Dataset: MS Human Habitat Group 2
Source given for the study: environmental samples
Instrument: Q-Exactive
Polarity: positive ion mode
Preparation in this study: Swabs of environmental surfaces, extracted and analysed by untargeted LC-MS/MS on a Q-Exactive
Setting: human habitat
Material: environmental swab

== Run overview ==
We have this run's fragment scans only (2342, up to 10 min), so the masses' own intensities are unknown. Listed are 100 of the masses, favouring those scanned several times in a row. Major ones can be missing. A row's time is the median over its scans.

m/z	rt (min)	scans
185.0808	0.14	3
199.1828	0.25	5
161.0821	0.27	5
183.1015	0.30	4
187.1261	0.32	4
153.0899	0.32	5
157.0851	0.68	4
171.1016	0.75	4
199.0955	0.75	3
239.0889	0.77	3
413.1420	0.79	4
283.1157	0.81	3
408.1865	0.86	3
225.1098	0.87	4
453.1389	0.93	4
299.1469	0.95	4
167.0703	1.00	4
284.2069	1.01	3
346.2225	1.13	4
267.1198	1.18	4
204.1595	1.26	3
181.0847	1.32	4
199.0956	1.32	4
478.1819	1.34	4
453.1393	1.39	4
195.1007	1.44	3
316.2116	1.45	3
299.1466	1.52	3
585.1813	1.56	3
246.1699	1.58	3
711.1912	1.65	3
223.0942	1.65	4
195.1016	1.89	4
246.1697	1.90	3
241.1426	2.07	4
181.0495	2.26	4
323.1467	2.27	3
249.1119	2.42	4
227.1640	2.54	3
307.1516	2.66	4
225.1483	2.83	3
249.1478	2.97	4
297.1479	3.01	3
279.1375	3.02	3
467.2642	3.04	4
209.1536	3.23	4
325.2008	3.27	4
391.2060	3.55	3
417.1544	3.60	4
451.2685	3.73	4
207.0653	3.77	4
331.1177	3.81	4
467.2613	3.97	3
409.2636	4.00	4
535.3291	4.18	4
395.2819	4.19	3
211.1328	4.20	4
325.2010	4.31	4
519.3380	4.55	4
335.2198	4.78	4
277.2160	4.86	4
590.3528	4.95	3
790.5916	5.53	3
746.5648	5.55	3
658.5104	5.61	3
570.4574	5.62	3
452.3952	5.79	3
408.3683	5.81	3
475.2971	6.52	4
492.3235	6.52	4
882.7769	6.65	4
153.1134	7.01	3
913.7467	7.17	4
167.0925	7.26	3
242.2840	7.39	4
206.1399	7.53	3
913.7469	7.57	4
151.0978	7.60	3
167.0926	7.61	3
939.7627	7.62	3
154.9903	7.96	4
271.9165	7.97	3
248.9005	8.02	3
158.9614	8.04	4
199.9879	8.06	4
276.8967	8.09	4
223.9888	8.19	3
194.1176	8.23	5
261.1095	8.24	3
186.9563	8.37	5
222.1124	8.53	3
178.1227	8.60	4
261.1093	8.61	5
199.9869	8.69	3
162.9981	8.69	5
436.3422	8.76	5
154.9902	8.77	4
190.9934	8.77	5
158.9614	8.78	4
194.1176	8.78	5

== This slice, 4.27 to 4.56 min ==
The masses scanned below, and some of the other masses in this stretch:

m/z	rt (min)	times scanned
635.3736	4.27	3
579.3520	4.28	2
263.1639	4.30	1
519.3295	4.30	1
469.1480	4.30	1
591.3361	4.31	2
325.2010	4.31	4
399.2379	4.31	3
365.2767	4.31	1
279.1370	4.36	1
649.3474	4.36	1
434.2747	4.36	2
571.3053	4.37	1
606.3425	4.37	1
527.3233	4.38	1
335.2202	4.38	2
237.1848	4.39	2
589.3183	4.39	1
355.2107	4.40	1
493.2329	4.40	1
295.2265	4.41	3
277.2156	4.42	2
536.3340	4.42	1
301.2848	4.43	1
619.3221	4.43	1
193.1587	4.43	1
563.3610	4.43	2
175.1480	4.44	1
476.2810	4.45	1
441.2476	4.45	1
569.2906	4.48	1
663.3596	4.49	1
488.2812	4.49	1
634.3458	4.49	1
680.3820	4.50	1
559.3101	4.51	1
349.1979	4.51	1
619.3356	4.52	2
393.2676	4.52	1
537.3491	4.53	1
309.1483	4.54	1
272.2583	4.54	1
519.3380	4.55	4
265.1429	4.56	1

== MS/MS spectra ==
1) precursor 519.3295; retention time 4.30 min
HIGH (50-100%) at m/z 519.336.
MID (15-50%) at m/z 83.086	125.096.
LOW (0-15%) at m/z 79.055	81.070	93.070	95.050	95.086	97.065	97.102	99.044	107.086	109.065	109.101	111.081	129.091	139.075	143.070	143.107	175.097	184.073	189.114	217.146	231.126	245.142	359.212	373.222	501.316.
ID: By mass alone: 143.107 C8H15O2+, 143.070 C7H11O3+, 129.091 C7H13O2+, 111.081 C7H11O+, 109.101 C8H13+, 109.065 C7H9O+, 107.086 C8H11+, 99.044 C5H7O2+, 97.102 C7H13+, 97.065 C6H9O+, 95.086 C7H11+, 95.050 C6H7O+, 93.070 C7H9+, 83.086 C6H11+, 81.070 C6H9+, 79.055 C6H7+. No formula scored well. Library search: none.

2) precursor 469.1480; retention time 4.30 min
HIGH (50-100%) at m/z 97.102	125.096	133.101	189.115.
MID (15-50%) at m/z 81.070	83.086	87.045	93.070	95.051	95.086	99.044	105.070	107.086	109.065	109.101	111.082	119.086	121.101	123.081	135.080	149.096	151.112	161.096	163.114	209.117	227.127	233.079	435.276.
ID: By mass alone: 151.112 C10H15O+, 119.086 C9H11+, 109.101 C8H13+, 109.065 C7H9O+, 107.086 C8H11+, 105.070 C8H9+, 99.044 C5H7O2+, 97.102 C7H13+, 95.086 C7H11+, 93.070 C7H9+, 87.045 C4H7O2+, 83.086 C6H11+, 81.070 C6H9+. No formula scored well. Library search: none.

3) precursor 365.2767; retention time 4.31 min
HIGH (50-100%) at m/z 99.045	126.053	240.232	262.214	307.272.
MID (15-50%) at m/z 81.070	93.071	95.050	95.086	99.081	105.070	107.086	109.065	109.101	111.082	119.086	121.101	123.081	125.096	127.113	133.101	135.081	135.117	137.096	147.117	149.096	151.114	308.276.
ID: By mass alone: 147.117 C11H15+, 137.096 C9H13O+, 135.117 C10H15+, 119.086 C9H11+, 109.101 C8H13+, 109.065 C7H9O+, 107.086 C8H11+, 105.070 C8H9+, 99.081 C6H11O+, 99.045 C5H7O2+, 95.086 C7H11+, 95.050 C6H7O+, 81.070 C6H9+. No formula scored well. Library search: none.

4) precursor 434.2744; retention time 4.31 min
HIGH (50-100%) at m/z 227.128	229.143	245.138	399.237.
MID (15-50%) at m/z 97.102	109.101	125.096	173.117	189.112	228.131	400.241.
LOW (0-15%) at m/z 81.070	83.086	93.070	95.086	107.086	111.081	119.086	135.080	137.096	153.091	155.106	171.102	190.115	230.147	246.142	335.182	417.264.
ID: Ion C21H40NO8+, likely [M+NH4]+ of C21H36O8; structure open. Confidence 0.99.
Annotated peaks:
  81.070: C6H9+
  83.086: C6H11+
  93.070: C7H9+
  95.086: C7H11+
  97.102: C7H13+
  107.086: C8H11+
  109.101: C8H13+
  111.081: C7H11O+
  119.086: C9H11+
  137.096: C9H13O+
  153.091: C9H13O2+
  155.106: C9H15O2+
  171.102: C9H15O3+
  173.117: C9H17O3+
  189.112: C9H17O4+
  227.128: C12H19O4+
  229.143: C12H21O4+
  245.138: C12H21O5+ loss of C9H19NO3
  399.237: C21H35O7+ loss of H2O + NH3

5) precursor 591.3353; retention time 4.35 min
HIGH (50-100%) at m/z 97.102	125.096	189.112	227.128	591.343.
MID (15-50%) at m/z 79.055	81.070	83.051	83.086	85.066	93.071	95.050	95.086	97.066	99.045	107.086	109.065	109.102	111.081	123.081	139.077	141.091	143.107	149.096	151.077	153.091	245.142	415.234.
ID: By mass alone: 143.107 C8H15O2+, 141.091 C8H13O2+, 111.081 C7H11O+, 109.102 C8H13+, 109.065 C7H9O+, 107.086 C8H11+, 97.102 C7H13+, 95.086 C7H11+, 95.050 C6H7O+, 83.086 C6H11+, 81.070 C6H9+, 79.055 C6H7+. No formula scored well. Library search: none.

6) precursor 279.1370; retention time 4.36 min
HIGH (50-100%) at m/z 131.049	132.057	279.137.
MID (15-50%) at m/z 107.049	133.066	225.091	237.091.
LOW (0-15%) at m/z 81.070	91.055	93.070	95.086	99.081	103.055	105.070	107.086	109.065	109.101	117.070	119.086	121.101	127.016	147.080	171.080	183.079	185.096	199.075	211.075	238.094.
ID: Ion formula probably C19H19O2+. Confidence 0.68.
Annotated peaks:
  81.070: C6H9+ loss of C13H10O2
  91.055: C7H7+ loss of C12H12O2
  93.070: C7H9+ loss of C12H10O2
  95.086: C7H11+ loss of C12H8O2
  99.081: C6H11O+ loss of C13H8O
  103.055: C8H7+ loss of C11H12O2
  105.070: C8H9+ loss of C11H10O2
  107.049: C7H7O+ loss of C12H12O
  107.086: C8H11+ loss of C11H8O2
  109.065: C7H9O+ loss of C12H10O
  109.101: C8H13+ loss of C11H6O2
  117.070: C9H9+ loss of C10H10O2
  119.086: C9H11+ loss of C10H8O2
  131.049: C9H7O+ loss of C10H12O
  132.057: C9H8O+•
  133.066: C9H9O+ loss of C10H10O
  147.080: C10H11O+ loss of C9H8O
  171.080: C12H11O+ loss of C7H8O
  185.096: C13H13O+ loss of C6H6O
  199.075: C13H11O2+ loss of C6H8
  211.075: C14H11O2+ loss of C5H8
  225.091: C15H13O2+ loss of C4H6
  237.091: C16H13O2+ loss of C3H6
  279.137: C19H19O2+ precursor

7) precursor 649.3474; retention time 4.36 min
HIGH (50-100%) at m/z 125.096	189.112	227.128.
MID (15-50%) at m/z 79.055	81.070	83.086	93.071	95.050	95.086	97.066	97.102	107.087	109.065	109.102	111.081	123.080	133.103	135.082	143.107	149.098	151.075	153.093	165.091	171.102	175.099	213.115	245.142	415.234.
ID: By mass alone: 171.102 C9H15O3+, 143.107 C8H15O2+, 111.081 C7H11O+, 109.102 C8H13+, 109.065 C7H9O+, 97.102 C7H13+, 95.086 C7H11+, 95.050 C6H7O+, 83.086 C6H11+, 81.070 C6H9+, 79.055 C6H7+. No formula scored well. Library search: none.

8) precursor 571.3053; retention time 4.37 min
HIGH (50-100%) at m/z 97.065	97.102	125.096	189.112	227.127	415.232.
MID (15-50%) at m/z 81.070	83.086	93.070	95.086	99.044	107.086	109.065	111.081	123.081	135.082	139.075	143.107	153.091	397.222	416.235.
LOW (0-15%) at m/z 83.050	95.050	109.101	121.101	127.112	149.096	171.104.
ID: By mass alone: 143.107 C8H15O2+, 127.112 C8H15O+, 111.081 C7H11O+, 109.101 C8H13+, 109.065 C7H9O+, 107.086 C8H11+, 99.044 C5H7O2+, 97.102 C7H13+, 97.065 C6H9O+, 95.086 C7H11+, 95.050 C6H7O+, 93.070 C7H9+, 83.086 C6H11+, 83.050 C5H7O+, 81.070 C6H9+. No formula scored well. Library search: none.

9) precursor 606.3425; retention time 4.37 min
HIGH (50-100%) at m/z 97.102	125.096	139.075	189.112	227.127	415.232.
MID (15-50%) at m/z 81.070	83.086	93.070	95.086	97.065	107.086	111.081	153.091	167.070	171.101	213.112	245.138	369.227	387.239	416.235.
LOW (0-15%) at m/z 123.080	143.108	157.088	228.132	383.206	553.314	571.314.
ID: By mass alone: 171.101 C9H15O3+, 111.081 C7H11O+, 107.086 C8H11+, 97.102 C7H13+, 97.065 C6H9O+, 95.086 C7H11+, 93.070 C7H9+, 83.086 C6H11+, 81.070 C6H9+. No formula scored well. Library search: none.

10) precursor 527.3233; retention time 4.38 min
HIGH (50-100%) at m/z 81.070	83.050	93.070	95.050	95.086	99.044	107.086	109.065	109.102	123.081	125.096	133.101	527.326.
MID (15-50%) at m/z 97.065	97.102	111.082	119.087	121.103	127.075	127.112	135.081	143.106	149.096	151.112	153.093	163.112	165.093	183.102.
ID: By mass alone: 163.112 C11H15O+, 151.112 C10H15O+, 143.106 C8H15O2+, 127.112 C8H15O+, 127.075 C7H11O2+, 109.102 C8H13+, 109.065 C7H9O+, 107.086 C8H11+, 99.044 C5H7O2+, 97.102 C7H13+, 97.065 C6H9O+, 95.086 C7H11+, 95.050 C6H7O+, 93.070 C7H9+, 83.050 C5H7O+, 81.070 C6H9+. No formula scored well. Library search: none. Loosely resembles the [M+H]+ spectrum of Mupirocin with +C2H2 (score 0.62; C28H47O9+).

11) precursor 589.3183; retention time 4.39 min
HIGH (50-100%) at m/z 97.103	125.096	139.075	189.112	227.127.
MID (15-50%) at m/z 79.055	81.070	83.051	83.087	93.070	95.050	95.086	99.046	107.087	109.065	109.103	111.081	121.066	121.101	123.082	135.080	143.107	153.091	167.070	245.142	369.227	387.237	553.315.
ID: By mass alone: 143.107 C8H15O2+, 111.081 C7H11O+, 109.065 C7H9O+, 95.086 C7H11+, 95.050 C6H7O+, 93.070 C7H9+, 81.070 C6H9+, 79.055 C6H7+. No formula scored well. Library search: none.

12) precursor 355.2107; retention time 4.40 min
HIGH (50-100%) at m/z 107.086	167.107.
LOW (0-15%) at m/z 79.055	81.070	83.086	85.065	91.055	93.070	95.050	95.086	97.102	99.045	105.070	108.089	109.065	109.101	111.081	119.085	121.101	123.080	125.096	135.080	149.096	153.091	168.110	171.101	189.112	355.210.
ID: Ion C19H31O6+, likely [M+H]+ of C19H30O6; structure open. Confidence 0.87.
Annotated peaks:
  81.070: C6H9+
  85.065: C5H9O+
  93.070: C7H9+
  95.086: C7H11+
  97.102: C7H13+
  107.086: C8H11+
  109.065: C7H9O+
  109.101: C8H13+
  111.081: C7H11O+
  167.107: C10H15O2+ loss of C9H16O4
  189.112: C9H17O4+ loss of C10H14O2
  355.210: C19H31O6+ precursor

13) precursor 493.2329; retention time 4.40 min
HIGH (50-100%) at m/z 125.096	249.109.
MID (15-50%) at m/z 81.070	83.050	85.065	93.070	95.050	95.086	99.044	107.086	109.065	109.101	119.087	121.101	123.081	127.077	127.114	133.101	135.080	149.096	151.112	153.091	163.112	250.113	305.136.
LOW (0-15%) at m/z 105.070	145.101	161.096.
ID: By mass alone: 163.112 C11H15O+, 151.112 C10H15O+, 145.101 C11H13+, 109.101 C8H13+, 109.065 C7H9O+, 107.086 C8H11+, 105.070 C8H9+, 99.044 C5H7O2+, 95.086 C7H11+, 95.050 C6H7O+, 93.070 C7H9+, 85.065 C5H9O+, 83.050 C5H7O+, 81.070 C6H9+. No formula scored well. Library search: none.

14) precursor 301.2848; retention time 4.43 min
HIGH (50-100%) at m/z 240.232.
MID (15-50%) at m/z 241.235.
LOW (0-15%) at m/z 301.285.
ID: Likely lauramidopropyl dimethylamine oxide, CCCCCCCCCCCC(=O)NCCC[N+](C)(C)[O-] or a close isomer (C17H36N2O2, [M+H]+). Confidence 0.76. Class: Fatty Acyls.
Annotated peaks:
  240.232: C15H30NO+ loss of C2H7NO
  301.285: C17H37N2O2+ precursor

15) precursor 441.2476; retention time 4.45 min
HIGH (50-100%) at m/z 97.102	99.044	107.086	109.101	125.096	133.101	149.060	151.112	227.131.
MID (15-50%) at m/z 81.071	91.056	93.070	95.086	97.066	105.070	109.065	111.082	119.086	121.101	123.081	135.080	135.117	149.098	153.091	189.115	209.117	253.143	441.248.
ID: Ion formula probably C23H37O8+. Confidence 0.56.
Annotated peaks:
  81.071: C6H9+
  93.070: C7H9+
  95.086: C7H11+
  97.102: C7H13+
  99.044: C5H7O2+
  105.070: C8H9+
  107.086: C8H11+
  109.065: C7H9O+
  109.101: C8H13+
  119.086: C9H11+
  135.117: C10H15+
  149.060: C9H9O2+
  151.112: C10H15O+
  153.091: C9H13O2+
  209.117: C12H17O3+
  253.143: C14H21O4+ loss of C9H16O4
  441.248: C23H37O8+ precursor

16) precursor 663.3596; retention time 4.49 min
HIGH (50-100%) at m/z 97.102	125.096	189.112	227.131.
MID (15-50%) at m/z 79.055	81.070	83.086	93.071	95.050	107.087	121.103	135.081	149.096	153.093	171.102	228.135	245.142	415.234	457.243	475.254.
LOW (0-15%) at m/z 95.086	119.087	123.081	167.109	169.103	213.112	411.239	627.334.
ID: Ion C32H55O14+, likely [M+H]+ of C32H54O14; structure open. Confidence 0.89.
Annotated peaks:
  79.055: C6H7+
  81.070: C6H9+
  83.086: C6H11+
  95.050: C6H7O+
  95.086: C7H11+
  97.102: C7H13+
  171.102: C9H15O3+
  189.112: C9H17O4+
  213.112: C11H17O4+
  411.239: C22H35O7+
  415.234: C21H35O8+
  457.243: C23H37O9+
  475.254: C23H39O10+ loss of C9H16O4

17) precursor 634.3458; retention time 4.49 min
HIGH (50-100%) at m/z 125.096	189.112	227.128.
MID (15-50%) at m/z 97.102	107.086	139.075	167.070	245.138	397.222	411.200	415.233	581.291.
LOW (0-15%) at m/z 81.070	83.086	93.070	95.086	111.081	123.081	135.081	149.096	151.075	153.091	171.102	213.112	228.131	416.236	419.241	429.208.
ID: Ion formula probably C30H52NO13+. Confidence 0.69.
Annotated peaks:
  81.070: C6H9+
  83.086: C6H11+
  93.070: C7H9+
  95.086: C7H11+
  97.102: C7H13+
  107.086: C8H11+
  111.081: C7H11O+
  139.075: C8H11O2+
  151.075: C9H11O2+
  153.091: C9H13O2+
  167.070: C9H11O3+
  171.102: C9H15O3+
  189.112: C9H17O4+
  213.112: C11H17O4+
  227.128: C12H19O4+
  245.138: C12H21O5+
  397.222: C21H33O7+
  415.233: C21H35O8+

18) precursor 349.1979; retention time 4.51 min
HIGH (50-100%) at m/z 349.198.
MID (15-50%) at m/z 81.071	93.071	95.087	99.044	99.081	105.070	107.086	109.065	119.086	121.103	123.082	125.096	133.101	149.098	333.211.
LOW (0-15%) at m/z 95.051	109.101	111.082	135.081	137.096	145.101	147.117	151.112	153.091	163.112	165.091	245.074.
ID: Ion C18H30NaO5+, likely [M+Na]+ of C18H30O5; structure open. A better scan would help confirm this. Confidence 0.70.
Annotated peaks:
  99.044: C5H7O2+
  99.081: C6H11O+
  105.070: C8H9+
  107.086: C8H11+
  109.065: C7H9O+
  109.101: C8H13+
  119.086: C9H11+
  137.096: C9H13O+
  145.101: C11H13+
  147.117: C11H15+
  151.112: C10H15O+ loss of C8H15NaO4
  153.091: C9H13O2+ loss of C9H17NaO3
  163.112: C11H15O+ loss of C7H15NaO4
  165.091: C10H13O2+ loss of C8H17NaO3
  349.198: C18H30NaO5+ precursor

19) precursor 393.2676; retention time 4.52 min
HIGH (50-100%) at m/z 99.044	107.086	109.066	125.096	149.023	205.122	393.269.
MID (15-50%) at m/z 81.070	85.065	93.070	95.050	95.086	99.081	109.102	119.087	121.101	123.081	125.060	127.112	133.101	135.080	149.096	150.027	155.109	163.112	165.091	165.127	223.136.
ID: By mass alone: 165.127 C11H17O+, 163.112 C11H15O+, 127.112 C8H15O+, 125.060 C7H9O2+, 109.102 C8H13+, 107.086 C8H11+, 99.081 C6H11O+, 99.044 C5H7O2+, 95.086 C7H11+, 95.050 C6H7O+, 93.070 C7H9+, 85.065 C5H9O+, 81.070 C6H9+. Ranked ion formulas (unconfirmed): C20H41O5S+, score 0.08. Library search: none.

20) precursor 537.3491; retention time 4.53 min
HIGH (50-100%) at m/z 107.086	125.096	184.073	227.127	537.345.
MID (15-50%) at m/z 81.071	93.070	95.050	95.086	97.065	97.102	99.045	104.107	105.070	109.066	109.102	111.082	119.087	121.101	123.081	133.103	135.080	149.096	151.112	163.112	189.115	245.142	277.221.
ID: By mass alone: 163.112 C11H15O+, 151.112 C10H15O+, 109.102 C8H13+, 107.086 C8H11+, 105.070 C8H9+, 104.107 C5H14NO+, 99.045 C5H7O2+, 97.102 C7H13+, 97.065 C6H9O+, 95.086 C7H11+, 95.050 C6H7O+, 93.070 C7H9+, 81.071 C6H9+. No formula scored well. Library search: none.

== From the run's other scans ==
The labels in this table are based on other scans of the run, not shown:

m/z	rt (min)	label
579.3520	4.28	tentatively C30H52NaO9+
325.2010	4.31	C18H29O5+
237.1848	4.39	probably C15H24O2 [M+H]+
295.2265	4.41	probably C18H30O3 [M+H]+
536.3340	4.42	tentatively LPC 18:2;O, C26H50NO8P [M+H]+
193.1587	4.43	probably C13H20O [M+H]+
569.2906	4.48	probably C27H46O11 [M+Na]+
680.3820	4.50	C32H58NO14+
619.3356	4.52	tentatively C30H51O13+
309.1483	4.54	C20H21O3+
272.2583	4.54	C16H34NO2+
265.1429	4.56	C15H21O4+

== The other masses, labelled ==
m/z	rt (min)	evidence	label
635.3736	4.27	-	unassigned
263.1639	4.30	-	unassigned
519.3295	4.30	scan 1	unassigned
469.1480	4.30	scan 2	unassigned
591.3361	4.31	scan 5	unassigned
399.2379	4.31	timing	probably [M+H-H2O]+ of the molecule that gives 434.2747 (C21H36O8)
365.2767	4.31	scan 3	unassigned
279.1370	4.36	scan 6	tentatively C19H19O2+
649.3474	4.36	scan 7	unassigned
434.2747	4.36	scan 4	probably C21H36O8 [M+NH4]+
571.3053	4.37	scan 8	unassigned
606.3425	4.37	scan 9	unassigned
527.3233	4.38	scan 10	unassigned
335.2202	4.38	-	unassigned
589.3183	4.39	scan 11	unassigned
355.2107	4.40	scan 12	probably C19H30O6 [M+H]+
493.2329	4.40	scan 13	unassigned
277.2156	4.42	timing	probably [M+H-H2O]+ of the molecule that gives 295.2265 (C18H30O3)
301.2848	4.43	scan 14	likely lauramidopropyl dimethylamine oxide or an isomer, C17H36N2O2 [M+H]+, usually a lab contaminant
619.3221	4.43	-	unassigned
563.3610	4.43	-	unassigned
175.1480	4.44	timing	probably [M+H-H2O]+ of the molecule that gives 193.1587 (C13H20O)
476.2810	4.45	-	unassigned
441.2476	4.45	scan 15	tentatively C23H37O8+
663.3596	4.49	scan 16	probably C32H54O14 [M+H]+
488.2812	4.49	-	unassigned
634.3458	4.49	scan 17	tentatively C30H52NO13+
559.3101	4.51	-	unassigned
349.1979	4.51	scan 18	probably C18H30O5 [M+Na]+
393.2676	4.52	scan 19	unassigned
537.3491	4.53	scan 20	unassigned
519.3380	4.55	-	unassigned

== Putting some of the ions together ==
- At 4.36 min, 2 masses probably come from one molecule, C21H36O8: 434.2747 [M+NH4]+ and 399.2379 [M+H-H2O]+.
- At 4.41 min, 2 masses probably come from one molecule, C18H30O3: 295.2265 [M+H]+ and 277.2156 [M+H-H2O]+.
- At 4.43 min, 2 masses probably come from one molecule, C13H20O: 193.1587 [M+H]+ and 175.1480 [M+H-H2O]+.